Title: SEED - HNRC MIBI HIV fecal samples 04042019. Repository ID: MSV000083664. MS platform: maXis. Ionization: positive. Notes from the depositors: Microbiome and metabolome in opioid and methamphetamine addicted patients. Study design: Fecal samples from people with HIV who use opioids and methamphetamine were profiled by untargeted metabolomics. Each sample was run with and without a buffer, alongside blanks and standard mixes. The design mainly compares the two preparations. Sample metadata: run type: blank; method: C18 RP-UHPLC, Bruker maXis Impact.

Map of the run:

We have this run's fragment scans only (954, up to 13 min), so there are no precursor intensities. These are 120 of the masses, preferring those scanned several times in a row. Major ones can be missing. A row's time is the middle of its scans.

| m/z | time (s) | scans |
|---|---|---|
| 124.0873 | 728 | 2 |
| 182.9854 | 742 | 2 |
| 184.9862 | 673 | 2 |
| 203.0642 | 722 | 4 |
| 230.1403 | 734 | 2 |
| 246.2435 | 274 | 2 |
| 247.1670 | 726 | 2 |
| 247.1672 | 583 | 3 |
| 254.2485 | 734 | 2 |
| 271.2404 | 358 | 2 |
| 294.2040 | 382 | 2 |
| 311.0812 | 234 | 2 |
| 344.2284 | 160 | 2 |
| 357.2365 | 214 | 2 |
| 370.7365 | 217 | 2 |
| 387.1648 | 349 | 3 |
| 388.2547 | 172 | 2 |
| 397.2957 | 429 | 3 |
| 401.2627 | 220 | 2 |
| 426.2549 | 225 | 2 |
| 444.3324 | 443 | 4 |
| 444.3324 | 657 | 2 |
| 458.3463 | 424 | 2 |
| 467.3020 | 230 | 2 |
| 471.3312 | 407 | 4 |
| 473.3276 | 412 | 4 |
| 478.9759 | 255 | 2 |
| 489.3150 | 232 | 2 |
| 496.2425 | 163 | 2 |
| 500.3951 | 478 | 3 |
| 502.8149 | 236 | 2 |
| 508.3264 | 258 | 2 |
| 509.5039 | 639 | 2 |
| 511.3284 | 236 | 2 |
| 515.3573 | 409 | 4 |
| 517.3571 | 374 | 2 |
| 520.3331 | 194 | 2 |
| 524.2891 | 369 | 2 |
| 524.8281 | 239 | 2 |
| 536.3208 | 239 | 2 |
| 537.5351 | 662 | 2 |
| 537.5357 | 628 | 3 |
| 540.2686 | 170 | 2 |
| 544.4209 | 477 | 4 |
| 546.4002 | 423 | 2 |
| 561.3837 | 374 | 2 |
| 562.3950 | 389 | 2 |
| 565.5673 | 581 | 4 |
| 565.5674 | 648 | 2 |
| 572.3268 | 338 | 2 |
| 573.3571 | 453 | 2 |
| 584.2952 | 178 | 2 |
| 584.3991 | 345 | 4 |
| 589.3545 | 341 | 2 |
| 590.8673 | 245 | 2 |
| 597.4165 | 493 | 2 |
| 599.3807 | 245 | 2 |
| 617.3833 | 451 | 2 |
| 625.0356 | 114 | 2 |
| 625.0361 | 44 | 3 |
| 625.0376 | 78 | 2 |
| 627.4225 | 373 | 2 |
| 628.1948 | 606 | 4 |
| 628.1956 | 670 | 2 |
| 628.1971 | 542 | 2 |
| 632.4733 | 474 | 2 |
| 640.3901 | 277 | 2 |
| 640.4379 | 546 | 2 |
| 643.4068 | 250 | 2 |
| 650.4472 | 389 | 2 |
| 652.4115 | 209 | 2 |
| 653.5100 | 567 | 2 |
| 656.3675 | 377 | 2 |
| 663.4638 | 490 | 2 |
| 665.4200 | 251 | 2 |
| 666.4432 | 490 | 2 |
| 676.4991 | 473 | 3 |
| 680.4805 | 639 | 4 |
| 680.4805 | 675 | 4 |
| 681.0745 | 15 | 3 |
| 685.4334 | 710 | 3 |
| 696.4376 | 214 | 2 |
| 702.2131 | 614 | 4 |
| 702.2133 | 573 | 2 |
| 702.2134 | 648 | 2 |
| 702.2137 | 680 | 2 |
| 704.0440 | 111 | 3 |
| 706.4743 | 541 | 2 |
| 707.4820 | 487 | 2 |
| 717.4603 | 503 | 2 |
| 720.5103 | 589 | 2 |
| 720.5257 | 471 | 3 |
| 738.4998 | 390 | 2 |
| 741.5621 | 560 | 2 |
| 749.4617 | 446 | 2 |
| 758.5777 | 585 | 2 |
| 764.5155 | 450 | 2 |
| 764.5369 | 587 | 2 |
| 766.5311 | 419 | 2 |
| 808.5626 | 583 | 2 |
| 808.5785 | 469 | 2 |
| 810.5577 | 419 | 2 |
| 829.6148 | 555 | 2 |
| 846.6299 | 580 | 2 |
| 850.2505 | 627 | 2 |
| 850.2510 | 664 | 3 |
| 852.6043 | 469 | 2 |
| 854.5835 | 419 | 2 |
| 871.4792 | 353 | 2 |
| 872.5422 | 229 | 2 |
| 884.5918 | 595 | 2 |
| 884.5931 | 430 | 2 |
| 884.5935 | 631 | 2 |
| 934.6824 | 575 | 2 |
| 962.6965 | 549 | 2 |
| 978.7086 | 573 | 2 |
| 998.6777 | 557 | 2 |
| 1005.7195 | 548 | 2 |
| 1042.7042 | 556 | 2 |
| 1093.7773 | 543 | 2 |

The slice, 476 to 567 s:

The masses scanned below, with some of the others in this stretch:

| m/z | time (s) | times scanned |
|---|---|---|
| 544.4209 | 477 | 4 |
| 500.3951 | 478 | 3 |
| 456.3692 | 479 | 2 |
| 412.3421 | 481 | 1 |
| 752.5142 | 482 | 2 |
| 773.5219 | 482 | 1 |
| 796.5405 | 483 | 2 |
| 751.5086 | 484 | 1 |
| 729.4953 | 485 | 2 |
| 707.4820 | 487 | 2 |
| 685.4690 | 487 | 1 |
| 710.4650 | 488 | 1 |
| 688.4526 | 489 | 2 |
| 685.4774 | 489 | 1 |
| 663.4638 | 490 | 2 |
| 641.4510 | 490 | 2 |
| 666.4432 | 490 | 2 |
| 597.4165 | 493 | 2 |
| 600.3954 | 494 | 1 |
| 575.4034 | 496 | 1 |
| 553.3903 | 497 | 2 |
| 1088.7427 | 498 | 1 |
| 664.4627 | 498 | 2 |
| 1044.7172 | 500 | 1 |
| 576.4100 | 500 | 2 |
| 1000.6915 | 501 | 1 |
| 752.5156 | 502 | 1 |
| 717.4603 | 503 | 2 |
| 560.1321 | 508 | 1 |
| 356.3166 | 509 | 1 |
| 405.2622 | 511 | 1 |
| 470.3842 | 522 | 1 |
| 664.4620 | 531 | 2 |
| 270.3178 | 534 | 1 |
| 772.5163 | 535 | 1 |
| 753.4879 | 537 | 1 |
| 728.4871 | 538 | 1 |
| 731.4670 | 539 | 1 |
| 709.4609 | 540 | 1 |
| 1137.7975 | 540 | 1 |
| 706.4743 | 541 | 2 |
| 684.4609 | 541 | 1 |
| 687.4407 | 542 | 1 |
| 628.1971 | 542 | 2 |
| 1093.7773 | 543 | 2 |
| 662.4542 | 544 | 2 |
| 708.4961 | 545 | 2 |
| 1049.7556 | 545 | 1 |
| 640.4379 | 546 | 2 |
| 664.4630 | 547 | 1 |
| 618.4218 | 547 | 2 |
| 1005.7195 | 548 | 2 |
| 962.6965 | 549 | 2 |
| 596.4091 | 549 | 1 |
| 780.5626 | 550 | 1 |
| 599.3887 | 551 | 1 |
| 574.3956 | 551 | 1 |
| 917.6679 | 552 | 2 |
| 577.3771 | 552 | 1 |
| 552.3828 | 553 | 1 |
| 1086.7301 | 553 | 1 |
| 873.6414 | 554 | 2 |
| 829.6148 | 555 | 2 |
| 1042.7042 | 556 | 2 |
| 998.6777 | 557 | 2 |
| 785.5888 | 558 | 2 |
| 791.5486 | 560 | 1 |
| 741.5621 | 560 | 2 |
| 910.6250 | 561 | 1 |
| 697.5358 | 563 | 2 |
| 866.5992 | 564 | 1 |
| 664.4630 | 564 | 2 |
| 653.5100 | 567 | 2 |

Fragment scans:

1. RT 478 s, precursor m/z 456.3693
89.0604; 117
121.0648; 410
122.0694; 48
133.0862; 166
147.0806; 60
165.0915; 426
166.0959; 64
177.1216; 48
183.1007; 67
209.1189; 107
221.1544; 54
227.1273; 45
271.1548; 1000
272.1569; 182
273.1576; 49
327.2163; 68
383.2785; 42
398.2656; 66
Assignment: C26H50NO5+; most likely C26H46O5 as [M+NH4]+. No structure assigned. (p = 0.97). Class: Benzene and substituted derivatives.
Candidates for C26H46O5 [M+NH4]+, with the chance of each: CC(C)(C)CC(C)(C)c1ccc(OCCOCCOCCOCCOC(C)(C)C)cc1 (in silico) (0.13); none of these (0.87)
Peak formulas, by exact mass: 121.0648 C8H9O+; 183.1007 C10H15O3+; 209.1189 C12H17O3+; 227.1273 C12H19O4+; 271.1548 C14H23O5+; 327.2163 C18H31O5+; 383.2785 C22H39O5+

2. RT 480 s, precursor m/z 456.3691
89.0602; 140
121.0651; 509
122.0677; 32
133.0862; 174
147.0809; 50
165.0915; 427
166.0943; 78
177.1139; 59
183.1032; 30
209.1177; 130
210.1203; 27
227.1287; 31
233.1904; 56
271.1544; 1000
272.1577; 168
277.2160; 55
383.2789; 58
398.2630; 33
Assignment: C26H50NO5+; most likely C26H46O5 as [M+NH4]+. No structure assigned. (p = 0.98). Class: Benzene and substituted derivatives.
Candidates for C26H46O5 [M+NH4]+, with the chance of each: CC(C)(C)CC(C)(C)c1ccc(OCCOCCOCCOCCOC(C)(C)C)cc1 (in silico) (0.13); none of these (0.87)
Peak formulas, by exact mass: 121.0651 C8H9O+; 209.1177 C12H17O3+; 233.1904 C16H25O+; 271.1544 C14H23O5+; 383.2789 C22H39O5+

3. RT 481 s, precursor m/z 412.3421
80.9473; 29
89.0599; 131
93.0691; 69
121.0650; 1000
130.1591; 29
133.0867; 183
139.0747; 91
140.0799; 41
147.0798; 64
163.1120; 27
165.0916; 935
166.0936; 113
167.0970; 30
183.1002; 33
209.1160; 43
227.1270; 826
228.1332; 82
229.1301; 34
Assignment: C24H46NO4+; most likely C24H42O4 as [M+NH4]+. No structure assigned. (p = 0.93).
Candidates for C24H42O4 [M+NH4]+, with the chance of each: 2-[2-(2-dodecoxyethoxy)ethoxy]ethoxybenzene, CCCCCCCCCCCCOCCOCCOCCOc1ccccc1 (0.26); none of these (0.74)
Peak formulas, by exact mass: 93.0691 C7H9+; 121.0650 C8H9O+; 139.0747 C8H11O2+; 209.1160 C12H17O3+; 227.1270 C12H19O4+

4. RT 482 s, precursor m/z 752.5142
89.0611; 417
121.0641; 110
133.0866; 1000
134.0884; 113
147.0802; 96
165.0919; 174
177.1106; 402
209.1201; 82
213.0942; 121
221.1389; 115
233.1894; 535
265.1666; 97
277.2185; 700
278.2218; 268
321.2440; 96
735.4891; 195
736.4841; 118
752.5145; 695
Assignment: Mass differences fit NH3 to 735.4891. By mass alone: 89.0611 C4H9O2+. Commonly read as 89.0611 (polyethylene glycol unit), though other structures fit.

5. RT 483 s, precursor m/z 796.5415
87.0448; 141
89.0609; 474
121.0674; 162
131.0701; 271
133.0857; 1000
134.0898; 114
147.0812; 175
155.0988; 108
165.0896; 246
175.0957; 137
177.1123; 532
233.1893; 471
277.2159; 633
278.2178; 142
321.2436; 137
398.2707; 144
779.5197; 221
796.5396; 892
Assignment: C40H78NO14+; most likely C40H74O14 as [M+NH4]+. No structure assigned. (p = 0.85).
Candidates for C40H74O14 [M+NH4]+, with the chance of each: Triton X-100.13, CC(C)(C)CC(C)(C)c1ccc(OCCOCCOCCOCCOCCOCCOCCOCCOCCOCCOCCOCCOCCO)cc1 (0.26); CCCCCCCCc1ccc(OCCOCCOCCOCCOCCOCCOCCOCCOCCOCCOCCOCCOCCO)cc1 (0.13); none of these (0.61)
Peak formulas, by exact mass: 87.0448 C4H7O2+; 89.0609 C4H9O2+; 233.1893 C16H25O+; 277.2159 C18H29O2+; 321.2436 C20H33O3+; 398.2707 C25H36NO3+; 779.5197 C40H75O14+; 796.5396 C40H78NO14+ precursor

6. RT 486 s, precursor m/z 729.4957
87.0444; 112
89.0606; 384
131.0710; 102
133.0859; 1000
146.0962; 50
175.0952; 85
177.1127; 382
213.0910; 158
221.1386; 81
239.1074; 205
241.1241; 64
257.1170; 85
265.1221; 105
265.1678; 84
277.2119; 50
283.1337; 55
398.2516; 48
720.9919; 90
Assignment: By mass alone: 89.0606 C4H9O2+, 87.0444 C4H7O2+. Commonly read as 89.0606 (polyethylene glycol unit), though other structures fit.

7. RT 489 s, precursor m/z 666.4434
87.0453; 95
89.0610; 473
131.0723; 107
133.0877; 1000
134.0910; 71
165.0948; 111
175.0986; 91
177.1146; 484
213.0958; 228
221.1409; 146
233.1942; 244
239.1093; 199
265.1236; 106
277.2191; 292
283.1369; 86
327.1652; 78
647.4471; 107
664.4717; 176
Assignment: By mass alone: 89.0610 C4H9O2+, 87.0453 C4H7O2+. Commonly read as 89.0610 (polyethylene glycol unit), though other structures fit.

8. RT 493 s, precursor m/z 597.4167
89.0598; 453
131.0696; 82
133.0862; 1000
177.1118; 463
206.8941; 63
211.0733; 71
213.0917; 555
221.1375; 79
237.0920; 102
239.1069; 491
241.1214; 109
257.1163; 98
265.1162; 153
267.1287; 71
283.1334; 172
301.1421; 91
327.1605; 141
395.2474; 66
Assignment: Ion formula probably C30H61O11+. (p = 0.58).
Peak formulas, by exact mass: 89.0598 C4H9O2+; 213.0917 C14H13O2+; 237.0920 C16H13O2+; 239.1069 C16H15O2+; 241.1214 C16H17O2+; 257.1163 C16H17O3+; 283.1334 C18H19O3+; 301.1421 C18H21O4+

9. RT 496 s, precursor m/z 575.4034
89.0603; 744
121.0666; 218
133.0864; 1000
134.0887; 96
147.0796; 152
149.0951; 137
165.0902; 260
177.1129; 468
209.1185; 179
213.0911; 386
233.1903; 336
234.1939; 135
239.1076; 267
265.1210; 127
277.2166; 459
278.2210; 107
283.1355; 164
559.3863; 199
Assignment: By mass alone: 89.0603 C4H9O2+. Commonly read as 89.0603 (polyethylene glycol unit), though other structures fit.

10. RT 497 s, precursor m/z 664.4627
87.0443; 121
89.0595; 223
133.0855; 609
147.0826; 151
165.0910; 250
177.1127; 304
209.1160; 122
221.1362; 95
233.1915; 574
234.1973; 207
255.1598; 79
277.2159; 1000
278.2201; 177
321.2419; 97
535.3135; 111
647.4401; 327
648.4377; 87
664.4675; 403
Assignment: Tentatively Oxtoxynol-10, CC(C)(C)CC(C)(C)c1ccc(OCCOCCOCCOCCOCCOCCOCCOCCOCCOCCO)cc1 (C34H62O11, [M+NH4]+). (p = 0.57). Class: Benzene and substituted derivatives.
Candidates for C34H62O11 [M+NH4]+, with the chance of each: Oxtoxynol-10, CC(C)(C)CC(C)(C)c1ccc(OCCOCCOCCOCCOCCOCCOCCOCCOCCOCCO)cc1 (0.57); CCCCCCCCc1ccc(OCCOCCOCCOCCOCCOCCOCCOCCOCCOCCO)cc1 (0.10); CCCCCC(C)(C)c1ccc(OCCOCCOCCOCCOCCOCCOCCOCCOCCOCCO)cc1 (0.04); none of these (0.29)
Peak formulas, by exact mass: 87.0443 C4H7O2+; 89.0595 C4H9O2+; 209.1160 C12H17O3+; 233.1915 C16H25O+; 255.1598 C14H23O4+; 277.2159 C18H29O2+; 321.2419 C20H33O3+; 535.3135 C26H47O11+; 647.4401 C34H63O11+; 648.4377 C33H62NO11+; 664.4675 C34H66NO11+ precursor

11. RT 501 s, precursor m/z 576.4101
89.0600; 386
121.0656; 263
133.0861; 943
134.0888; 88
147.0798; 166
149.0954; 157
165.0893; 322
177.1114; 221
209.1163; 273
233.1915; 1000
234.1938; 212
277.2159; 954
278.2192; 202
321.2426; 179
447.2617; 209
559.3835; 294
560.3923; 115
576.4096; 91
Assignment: Tentatively Anapoe-X-114, CC(C)(C)CC(C)(C)c1ccc(OCCOCCOCCOCCOCCOCCOCCOCCO)cc1 (C30H54O9, [M+NH4]+). (p = 0.58).
Candidates for C30H54O9 [M+NH4]+, with the chance of each: Anapoe-X-114, CC(C)(C)CC(C)(C)c1ccc(OCCOCCOCCOCCOCCOCCOCCOCCO)cc1 (0.58); none of these (0.42)
Peak formulas, by exact mass: 89.0600 C4H9O2+; 121.0656 C8H9O+; 149.0954 C10H13O+; 209.1163 C12H17O3+; 233.1915 C16H25O+; 277.2159 C18H29O2+; 447.2617 C22H39O9+; 559.3835 C30H55O9+; 576.4096 C30H58NO9+ precursor

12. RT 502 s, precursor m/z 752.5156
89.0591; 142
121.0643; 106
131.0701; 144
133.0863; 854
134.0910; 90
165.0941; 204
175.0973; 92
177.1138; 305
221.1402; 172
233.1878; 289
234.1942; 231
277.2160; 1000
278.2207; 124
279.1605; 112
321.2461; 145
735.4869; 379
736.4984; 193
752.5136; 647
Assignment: [M+NH4]+ of C38H70O13; a weak lead is CC(C)(C)CC(C)(C)c1ccc(OCCOCCOCCOCCOCCOCCOCCOCCOCCOCCOCCOCCO)cc1 or something close to it. (p = 0.52).
Candidates for C38H70O13 [M+NH4]+, with the chance of each: CC(C)(C)CC(C)(C)c1ccc(OCCOCCOCCOCCOCCOCCOCCOCCOCCOCCOCCOCCO)cc1 (0.29); CCCCCCCCc1ccc(OCCOCCOCCOCCOCCOCCOCCOCCOCCOCCOCCOCCO)cc1 (0.12); none of these (0.59)
Peak formulas, by exact mass: 89.0591 C4H9O2+; 121.0643 C8H9O+; 277.2160 C18H29O2+; 279.1605 C16H23O4+; 735.4869 C38H71O13+; 752.5136 C38H74NO13+ precursor

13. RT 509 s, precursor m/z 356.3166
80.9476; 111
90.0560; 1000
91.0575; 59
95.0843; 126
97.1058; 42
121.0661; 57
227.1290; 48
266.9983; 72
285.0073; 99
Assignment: [M+H]+ of C21H41NO3; a weak lead is N-Stearoyl alanine, CCCCCCCCCCCCCCCCCC(=O)NC(C)C(=O)O or something close to it. (p = 0.58). Class: Carboxylic acids and derivatives.
Candidates for C21H41NO3 [M+H]+, with the chance of each: N-Stearoyl alanine, CCCCCCCCCCCCCCCCCC(=O)NC(C)C(=O)O (0.39); 2-[methyl(octadecanoyl)amino]acetic acid, CCCCCCCCCCCCCCCCCC(=O)N(C)CC(=O)O (0.04); none of these (0.57)
Peak formulas, by exact mass: 90.0560 C3H8NO2+; 95.0843 C7H11+; 121.0661 C8H9O+

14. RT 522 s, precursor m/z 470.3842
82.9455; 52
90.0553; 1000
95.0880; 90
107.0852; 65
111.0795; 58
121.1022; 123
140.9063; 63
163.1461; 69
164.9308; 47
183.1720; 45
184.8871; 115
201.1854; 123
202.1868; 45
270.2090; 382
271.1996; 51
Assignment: C27H52NO5+; most likely C27H51NO5 as [M+H]+. No structure assigned. (p = 0.92). Class: Carboxylic acids and derivatives.
Peak formulas, by exact mass: 90.0553 C3H8NO2+; 107.0852 C8H11+; 111.0795 C7H11O+; 121.1022 C9H13+; 201.1854 C12H25O2+; 270.2090 C15H28NO3+

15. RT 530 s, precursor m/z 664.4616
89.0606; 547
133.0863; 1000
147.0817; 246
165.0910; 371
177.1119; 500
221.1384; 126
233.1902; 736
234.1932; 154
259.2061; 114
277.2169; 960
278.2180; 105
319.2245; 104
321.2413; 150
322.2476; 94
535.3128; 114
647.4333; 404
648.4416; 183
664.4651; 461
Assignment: C34H66NO11+; most likely C34H62O11 as [M+NH4]+. No structure assigned. (p = 0.93).
Candidates for C34H62O11 [M+NH4]+, with the chance of each: Oxtoxynol-10, CC(C)(C)CC(C)(C)c1ccc(OCCOCCOCCOCCOCCOCCOCCOCCOCCOCCO)cc1 (0.47); CCCCCCCCc1ccc(OCCOCCOCCOCCOCCOCCOCCOCCOCCOCCO)cc1 (0.09); CCCCCC(C)(C)c1ccc(OCCOCCOCCOCCOCCOCCOCCOCCOCCOCCO)cc1 (0.03); none of these (0.41)
Peak formulas, by exact mass: 89.0606 C4H9O2+; 233.1902 C16H25O+; 259.2061 C18H27O+; 277.2169 C18H29O2+; 321.2413 C20H33O3+; 535.3128 C26H47O11+; 647.4333 C34H63O11+; 664.4651 C34H66NO11+ precursor

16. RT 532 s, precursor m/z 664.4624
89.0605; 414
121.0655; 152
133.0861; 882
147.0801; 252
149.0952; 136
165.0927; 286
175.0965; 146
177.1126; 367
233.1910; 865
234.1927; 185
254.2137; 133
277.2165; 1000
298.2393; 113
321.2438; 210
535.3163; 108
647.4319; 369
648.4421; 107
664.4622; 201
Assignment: C34H66NO11+; most likely C34H62O11 as [M+NH4]+. No structure assigned. (p = 0.93).
Candidates for C34H62O11 [M+NH4]+, with the chance of each: Oxtoxynol-10, CC(C)(C)CC(C)(C)c1ccc(OCCOCCOCCOCCOCCOCCOCCOCCOCCOCCO)cc1 (0.47); CCCCCCCCc1ccc(OCCOCCOCCOCCOCCOCCOCCOCCOCCOCCO)cc1 (0.09); CCCCCC(C)(C)c1ccc(OCCOCCOCCOCCOCCOCCOCCOCCOCCOCCO)cc1 (0.03); none of these (0.41)
Peak formulas, by exact mass: 89.0605 C4H9O2+; 121.0655 C8H9O+; 149.0952 C10H13O+; 233.1910 C16H25O+; 254.2137 C15H28NO2+; 277.2165 C18H29O2+; 298.2393 C17H32NO3+; 321.2438 C20H33O3+; 535.3163 C26H47O11+; 664.4622 C34H66NO11+ precursor

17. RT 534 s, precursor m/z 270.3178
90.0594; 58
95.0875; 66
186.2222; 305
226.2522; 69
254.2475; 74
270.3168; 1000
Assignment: Ranked ion formulas (unconfirmed): C18H40N+, score 0.41.

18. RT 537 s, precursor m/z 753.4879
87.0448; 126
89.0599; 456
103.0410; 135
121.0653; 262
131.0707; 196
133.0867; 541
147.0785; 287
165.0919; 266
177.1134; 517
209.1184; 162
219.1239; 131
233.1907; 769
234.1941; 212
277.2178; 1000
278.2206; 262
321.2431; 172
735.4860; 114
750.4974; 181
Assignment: By mass alone: 89.0599 C4H9O2+, 87.0448 C4H7O2+. Commonly read as 89.0599 (polyethylene glycol unit), though other structures fit.

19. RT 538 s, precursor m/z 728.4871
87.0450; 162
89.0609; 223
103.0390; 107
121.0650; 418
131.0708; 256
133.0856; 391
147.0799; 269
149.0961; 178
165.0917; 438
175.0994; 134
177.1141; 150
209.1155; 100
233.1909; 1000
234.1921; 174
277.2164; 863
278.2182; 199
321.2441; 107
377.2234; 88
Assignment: By mass alone: 103.0390 C4H7O3+, 89.0609 C4H9O2+, 87.0450 C4H7O2+. Commonly read as 89.0609 (polyethylene glycol unit), though other structures fit.

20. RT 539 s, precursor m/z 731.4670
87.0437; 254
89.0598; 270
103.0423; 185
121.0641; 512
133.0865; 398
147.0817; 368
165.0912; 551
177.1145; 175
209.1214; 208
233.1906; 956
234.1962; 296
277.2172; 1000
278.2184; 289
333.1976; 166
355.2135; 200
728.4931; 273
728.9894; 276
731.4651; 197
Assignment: By mass alone: 89.0598 C4H9O2+, 87.0437 C4H7O2+. Commonly read as 89.0598 (polyethylene glycol unit), though other structures fit.

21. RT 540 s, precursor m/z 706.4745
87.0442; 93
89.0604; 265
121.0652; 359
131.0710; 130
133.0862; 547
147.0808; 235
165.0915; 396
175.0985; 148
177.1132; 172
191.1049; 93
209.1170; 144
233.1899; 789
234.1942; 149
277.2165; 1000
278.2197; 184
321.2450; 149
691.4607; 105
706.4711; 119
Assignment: C36H68NO12+; most likely C36H64O12 as [M+NH4]+. No structure assigned. (p = 0.94).
Candidates for C36H64O12 [M+NH4]+, with the chance of each: CCCCCCCCc1ccc(OCCOCCOCCOCCOCCOCCOCCOCCOCCOCCOC(C)=O)cc1 (0.20); CC(=O)OCCOCCOCCOCCOCCOCCOCCOCCOCCOCCOc1ccc(C(C)(C)CC(C)(C)C)cc1 (in silico) (0.13); none of these (0.67)
Peak formulas, by exact mass: 87.0442 C4H7O2+; 89.0604 C4H9O2+; 121.0652 C8H9O+; 209.1170 C12H17O3+; 233.1899 C16H25O+; 277.2165 C18H29O2+; 321.2450 C20H33O3+; 706.4711 C36H68NO12+ precursor

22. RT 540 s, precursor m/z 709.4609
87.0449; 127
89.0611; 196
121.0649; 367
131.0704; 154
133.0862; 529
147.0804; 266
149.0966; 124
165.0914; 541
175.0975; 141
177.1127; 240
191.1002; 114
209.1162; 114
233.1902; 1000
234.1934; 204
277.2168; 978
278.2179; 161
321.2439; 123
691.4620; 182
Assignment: By mass alone: 89.0611 C4H9O2+, 87.0449 C4H7O2+. Commonly read as 89.0611 (polyethylene glycol unit), though other structures fit.

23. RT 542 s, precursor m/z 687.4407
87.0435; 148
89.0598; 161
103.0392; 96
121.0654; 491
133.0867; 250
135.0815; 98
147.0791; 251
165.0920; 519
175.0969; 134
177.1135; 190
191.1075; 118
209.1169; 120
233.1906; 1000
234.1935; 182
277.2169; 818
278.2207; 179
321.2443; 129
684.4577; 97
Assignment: By mass alone: 103.0392 C4H7O3+, 89.0598 C4H9O2+, 87.0435 C4H7O2+. Commonly read as 89.0598 (polyethylene glycol unit), though other structures fit.

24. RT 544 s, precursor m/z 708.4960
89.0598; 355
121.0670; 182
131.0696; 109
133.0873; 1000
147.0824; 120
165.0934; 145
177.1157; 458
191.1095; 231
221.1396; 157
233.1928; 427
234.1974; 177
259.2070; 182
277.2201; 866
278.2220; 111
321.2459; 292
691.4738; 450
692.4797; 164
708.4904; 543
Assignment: The ion is C36H70NO12+. (p = 0.90).
Peak formulas, by exact mass: 89.0598 C4H9O2+; 259.2070 C18H27O+; 708.4904 C36H70NO12+ precursor

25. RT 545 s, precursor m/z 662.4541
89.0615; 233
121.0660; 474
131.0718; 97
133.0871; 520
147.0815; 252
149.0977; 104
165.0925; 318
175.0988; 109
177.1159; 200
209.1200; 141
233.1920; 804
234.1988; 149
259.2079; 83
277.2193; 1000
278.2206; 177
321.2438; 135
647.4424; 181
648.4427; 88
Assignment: By mass alone: 149.0977 C10H13O+, 121.0660 C8H9O+.

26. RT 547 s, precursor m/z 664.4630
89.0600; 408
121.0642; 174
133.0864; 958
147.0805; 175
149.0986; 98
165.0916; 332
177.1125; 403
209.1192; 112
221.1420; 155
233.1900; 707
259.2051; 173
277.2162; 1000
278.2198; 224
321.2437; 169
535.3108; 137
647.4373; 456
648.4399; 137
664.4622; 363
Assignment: C34H66NO11+; most likely C34H62O11 as [M+NH4]+. No structure assigned. (p = 0.94).
Candidates for C34H62O11 [M+NH4]+, with the chance of each: Oxtoxynol-10, CC(C)(C)CC(C)(C)c1ccc(OCCOCCOCCOCCOCCOCCOCCOCCOCCOCCO)cc1 (0.47); CCCCCCCCc1ccc(OCCOCCOCCOCCOCCOCCOCCOCCOCCOCCO)cc1 (0.09); CCCCCC(C)(C)c1ccc(OCCOCCOCCOCCOCCOCCOCCOCCOCCOCCO)cc1 (0.03); none of these (0.41)
Peak formulas, by exact mass: 89.0600 C4H9O2+; 121.0642 C8H9O+; 209.1192 C12H17O3+; 233.1900 C16H25O+; 259.2051 C18H27O+; 277.2162 C18H29O2+; 321.2437 C20H33O3+; 535.3108 C26H47O11+; 647.4373 C34H63O11+; 664.4622 C34H66NO11+ precursor

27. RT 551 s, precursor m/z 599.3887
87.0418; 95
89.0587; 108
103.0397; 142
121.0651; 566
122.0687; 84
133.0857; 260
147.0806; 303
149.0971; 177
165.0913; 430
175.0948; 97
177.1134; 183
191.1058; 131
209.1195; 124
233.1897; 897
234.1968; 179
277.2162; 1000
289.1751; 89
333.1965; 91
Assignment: By mass alone: 103.0397 C4H7O3+, 89.0587 C4H9O2+.

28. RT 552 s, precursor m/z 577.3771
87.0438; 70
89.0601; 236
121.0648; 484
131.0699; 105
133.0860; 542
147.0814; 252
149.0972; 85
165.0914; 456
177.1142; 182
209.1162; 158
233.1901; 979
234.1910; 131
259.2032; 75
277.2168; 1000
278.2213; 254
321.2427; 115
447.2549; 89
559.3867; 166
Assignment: By mass alone: 89.0601 C4H9O2+, 87.0438 C4H7O2+. Commonly read as 89.0601 (polyethylene glycol unit), though other structures fit.

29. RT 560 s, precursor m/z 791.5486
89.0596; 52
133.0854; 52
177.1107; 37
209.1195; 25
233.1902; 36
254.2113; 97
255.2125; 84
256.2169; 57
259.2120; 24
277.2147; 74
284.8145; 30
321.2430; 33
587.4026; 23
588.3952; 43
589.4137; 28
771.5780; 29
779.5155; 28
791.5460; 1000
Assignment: By mass alone: 89.0596 C4H9O2+. Commonly read as 89.0596 (polyethylene glycol unit), though other structures fit.

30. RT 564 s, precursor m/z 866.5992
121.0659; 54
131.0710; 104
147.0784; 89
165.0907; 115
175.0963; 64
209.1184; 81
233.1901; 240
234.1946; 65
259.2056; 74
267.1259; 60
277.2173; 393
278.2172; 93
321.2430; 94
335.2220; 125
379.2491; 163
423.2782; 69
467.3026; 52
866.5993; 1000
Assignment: By mass alone: 121.0659 C8H9O+.

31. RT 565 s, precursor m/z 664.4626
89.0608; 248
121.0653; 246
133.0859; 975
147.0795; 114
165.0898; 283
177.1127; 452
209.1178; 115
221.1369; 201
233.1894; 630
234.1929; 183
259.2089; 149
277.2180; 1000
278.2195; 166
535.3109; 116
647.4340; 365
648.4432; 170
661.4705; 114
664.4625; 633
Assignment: C34H66NO11+; most likely C34H62O11 as [M+NH4]+. No structure assigned. (p = 0.93).
Candidates for C34H62O11 [M+NH4]+, with the chance of each: Oxtoxynol-10, CC(C)(C)CC(C)(C)c1ccc(OCCOCCOCCOCCOCCOCCOCCOCCOCCOCCO)cc1 (0.47); CCCCCCCCc1ccc(OCCOCCOCCOCCOCCOCCOCCOCCOCCOCCO)cc1 (0.09); CCCCCC(C)(C)c1ccc(OCCOCCOCCOCCOCCOCCOCCOCCOCCOCCO)cc1 (0.03); none of these (0.41)
Peak formulas, by exact mass: 89.0608 C4H9O2+; 121.0653 C8H9O+; 209.1178 C12H17O3+; 233.1894 C16H25O+; 277.2180 C18H29O2+; 535.3109 C26H47O11+; 647.4340 C34H63O11+; 664.4625 C34H66NO11+ precursor

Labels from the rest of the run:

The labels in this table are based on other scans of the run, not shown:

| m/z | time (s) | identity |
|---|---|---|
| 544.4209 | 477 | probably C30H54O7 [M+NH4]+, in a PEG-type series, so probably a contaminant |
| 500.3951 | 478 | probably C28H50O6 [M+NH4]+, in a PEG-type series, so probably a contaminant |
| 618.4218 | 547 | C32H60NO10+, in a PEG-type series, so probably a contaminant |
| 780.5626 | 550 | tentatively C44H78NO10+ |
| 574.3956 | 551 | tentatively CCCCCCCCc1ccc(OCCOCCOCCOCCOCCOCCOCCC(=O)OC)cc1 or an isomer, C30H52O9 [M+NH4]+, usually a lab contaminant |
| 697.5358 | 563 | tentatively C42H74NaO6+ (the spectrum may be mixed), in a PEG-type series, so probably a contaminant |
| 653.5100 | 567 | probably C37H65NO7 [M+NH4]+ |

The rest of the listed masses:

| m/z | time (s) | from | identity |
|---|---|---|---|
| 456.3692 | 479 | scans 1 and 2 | probably C26H46O5 [M+NH4]+, in a PEG-type series, so probably a contaminant |
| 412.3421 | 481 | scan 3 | probably C24H42O4 [M+NH4]+, in a PEG-type series, so probably a contaminant |
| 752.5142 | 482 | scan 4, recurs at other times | unassigned (perhaps background, or a peak's tail) |
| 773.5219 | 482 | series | probably a PEG-type polymer or detergent, one of a series with steps of C2H4O |
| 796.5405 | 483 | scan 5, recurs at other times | probably C40H74O14 [M+NH4]+ (perhaps background, or a peak's tail) |
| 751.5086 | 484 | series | probably a PEG-type polymer or detergent, one of a series with steps of C2H4O |
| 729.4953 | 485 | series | probably a PEG-type polymer or detergent, one of a series with steps of C2H4O |
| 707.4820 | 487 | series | probably a PEG-type polymer or detergent, one of a series with steps of C2H4O |
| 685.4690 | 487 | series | probably a PEG-type polymer or detergent, one of a series with steps of C2H4O |
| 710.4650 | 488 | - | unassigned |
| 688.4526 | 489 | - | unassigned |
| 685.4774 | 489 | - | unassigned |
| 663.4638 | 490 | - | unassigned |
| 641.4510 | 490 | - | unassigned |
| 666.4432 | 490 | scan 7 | unassigned |
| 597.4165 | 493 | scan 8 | tentatively C30H61O11+ |
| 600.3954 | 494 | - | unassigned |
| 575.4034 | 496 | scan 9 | unassigned |
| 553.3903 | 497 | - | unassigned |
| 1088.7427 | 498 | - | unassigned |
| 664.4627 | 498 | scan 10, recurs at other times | tentatively Oxtoxynol-10, C34H62O11 [M+NH4]+, usually a lab contaminant (perhaps background, or a peak's tail) |
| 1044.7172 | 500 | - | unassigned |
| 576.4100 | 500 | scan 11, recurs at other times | tentatively Anapoe-X-114, C30H54O9 [M+NH4]+, usually a lab contaminant (perhaps background, or a peak's tail) |
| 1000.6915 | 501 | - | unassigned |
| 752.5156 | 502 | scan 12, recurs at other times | tentatively CC(C)(C)CC(C)(C)c1ccc(OCCOCCOCCOCCOCCOCCOCCOCCOCCOCCOCCOCCO)cc1 or an isomer, C38H70O13 [M+NH4]+, usually a lab contaminant (perhaps background, or a peak's tail) |
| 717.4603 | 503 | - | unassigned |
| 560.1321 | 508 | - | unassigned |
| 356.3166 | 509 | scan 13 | tentatively N-Stearoyl alanine or an isomer, C21H41NO3 [M+H]+ |
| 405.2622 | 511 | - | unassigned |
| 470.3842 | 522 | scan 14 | probably C27H51NO5 [M+H]+ |
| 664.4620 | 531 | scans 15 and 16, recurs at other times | probably C34H62O11 [M+NH4]+ (perhaps background, or a peak's tail) |
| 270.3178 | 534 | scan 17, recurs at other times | unassigned (perhaps background, or a peak's tail) |
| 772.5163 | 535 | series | probably a PEG-type polymer or detergent, one of a series with steps of C2H4O |
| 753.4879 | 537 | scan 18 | unassigned |
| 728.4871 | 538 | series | probably a PEG-type polymer or detergent, one of a series with steps of C2H4O |
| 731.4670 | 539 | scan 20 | unassigned |
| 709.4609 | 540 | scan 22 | unassigned |
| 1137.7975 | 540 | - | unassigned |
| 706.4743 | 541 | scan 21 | probably C36H64O12 [M+NH4]+, in a PEG-type series, so probably a contaminant |
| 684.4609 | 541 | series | probably a PEG-type polymer or detergent, one of a series with steps of C2H4O |
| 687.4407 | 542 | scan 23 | unassigned |
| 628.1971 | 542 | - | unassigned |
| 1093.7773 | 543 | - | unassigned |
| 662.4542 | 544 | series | probably a PEG-type polymer or detergent, one of a series with steps of C2H4O |
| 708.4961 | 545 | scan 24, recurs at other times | C36H70NO12+ (perhaps background, or a peak's tail) |
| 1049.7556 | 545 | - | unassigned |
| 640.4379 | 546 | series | probably a PEG-type polymer or detergent, one of a series with steps of C2H4O |
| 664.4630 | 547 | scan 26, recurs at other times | probably C34H62O11 [M+NH4]+ (perhaps background, or a peak's tail) |
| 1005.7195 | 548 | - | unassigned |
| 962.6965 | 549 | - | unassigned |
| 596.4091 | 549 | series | probably a PEG-type polymer or detergent, one of a series with steps of C2H4O |
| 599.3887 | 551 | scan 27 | unassigned |
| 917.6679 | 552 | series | probably a PEG-type polymer or detergent, one of a series with steps of C2H4O |
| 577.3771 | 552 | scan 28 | unassigned |
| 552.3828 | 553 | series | probably a PEG-type polymer or detergent, one of a series with steps of C2H4O |
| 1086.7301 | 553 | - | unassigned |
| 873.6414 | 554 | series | probably a PEG-type polymer or detergent, one of a series with steps of C2H4O |
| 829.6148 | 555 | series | probably a PEG-type polymer or detergent, one of a series with steps of C2H4O |
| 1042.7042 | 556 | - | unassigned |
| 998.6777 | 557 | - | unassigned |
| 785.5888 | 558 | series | probably a PEG-type polymer or detergent, one of a series with steps of C2H4O |
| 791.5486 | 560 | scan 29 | unassigned |
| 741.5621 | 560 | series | probably a PEG-type polymer or detergent, one of a series with steps of C2H4O |
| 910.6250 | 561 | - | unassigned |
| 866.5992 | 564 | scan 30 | unassigned |
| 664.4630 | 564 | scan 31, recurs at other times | probably C34H62O11 [M+NH4]+ (perhaps background, or a peak's tail) |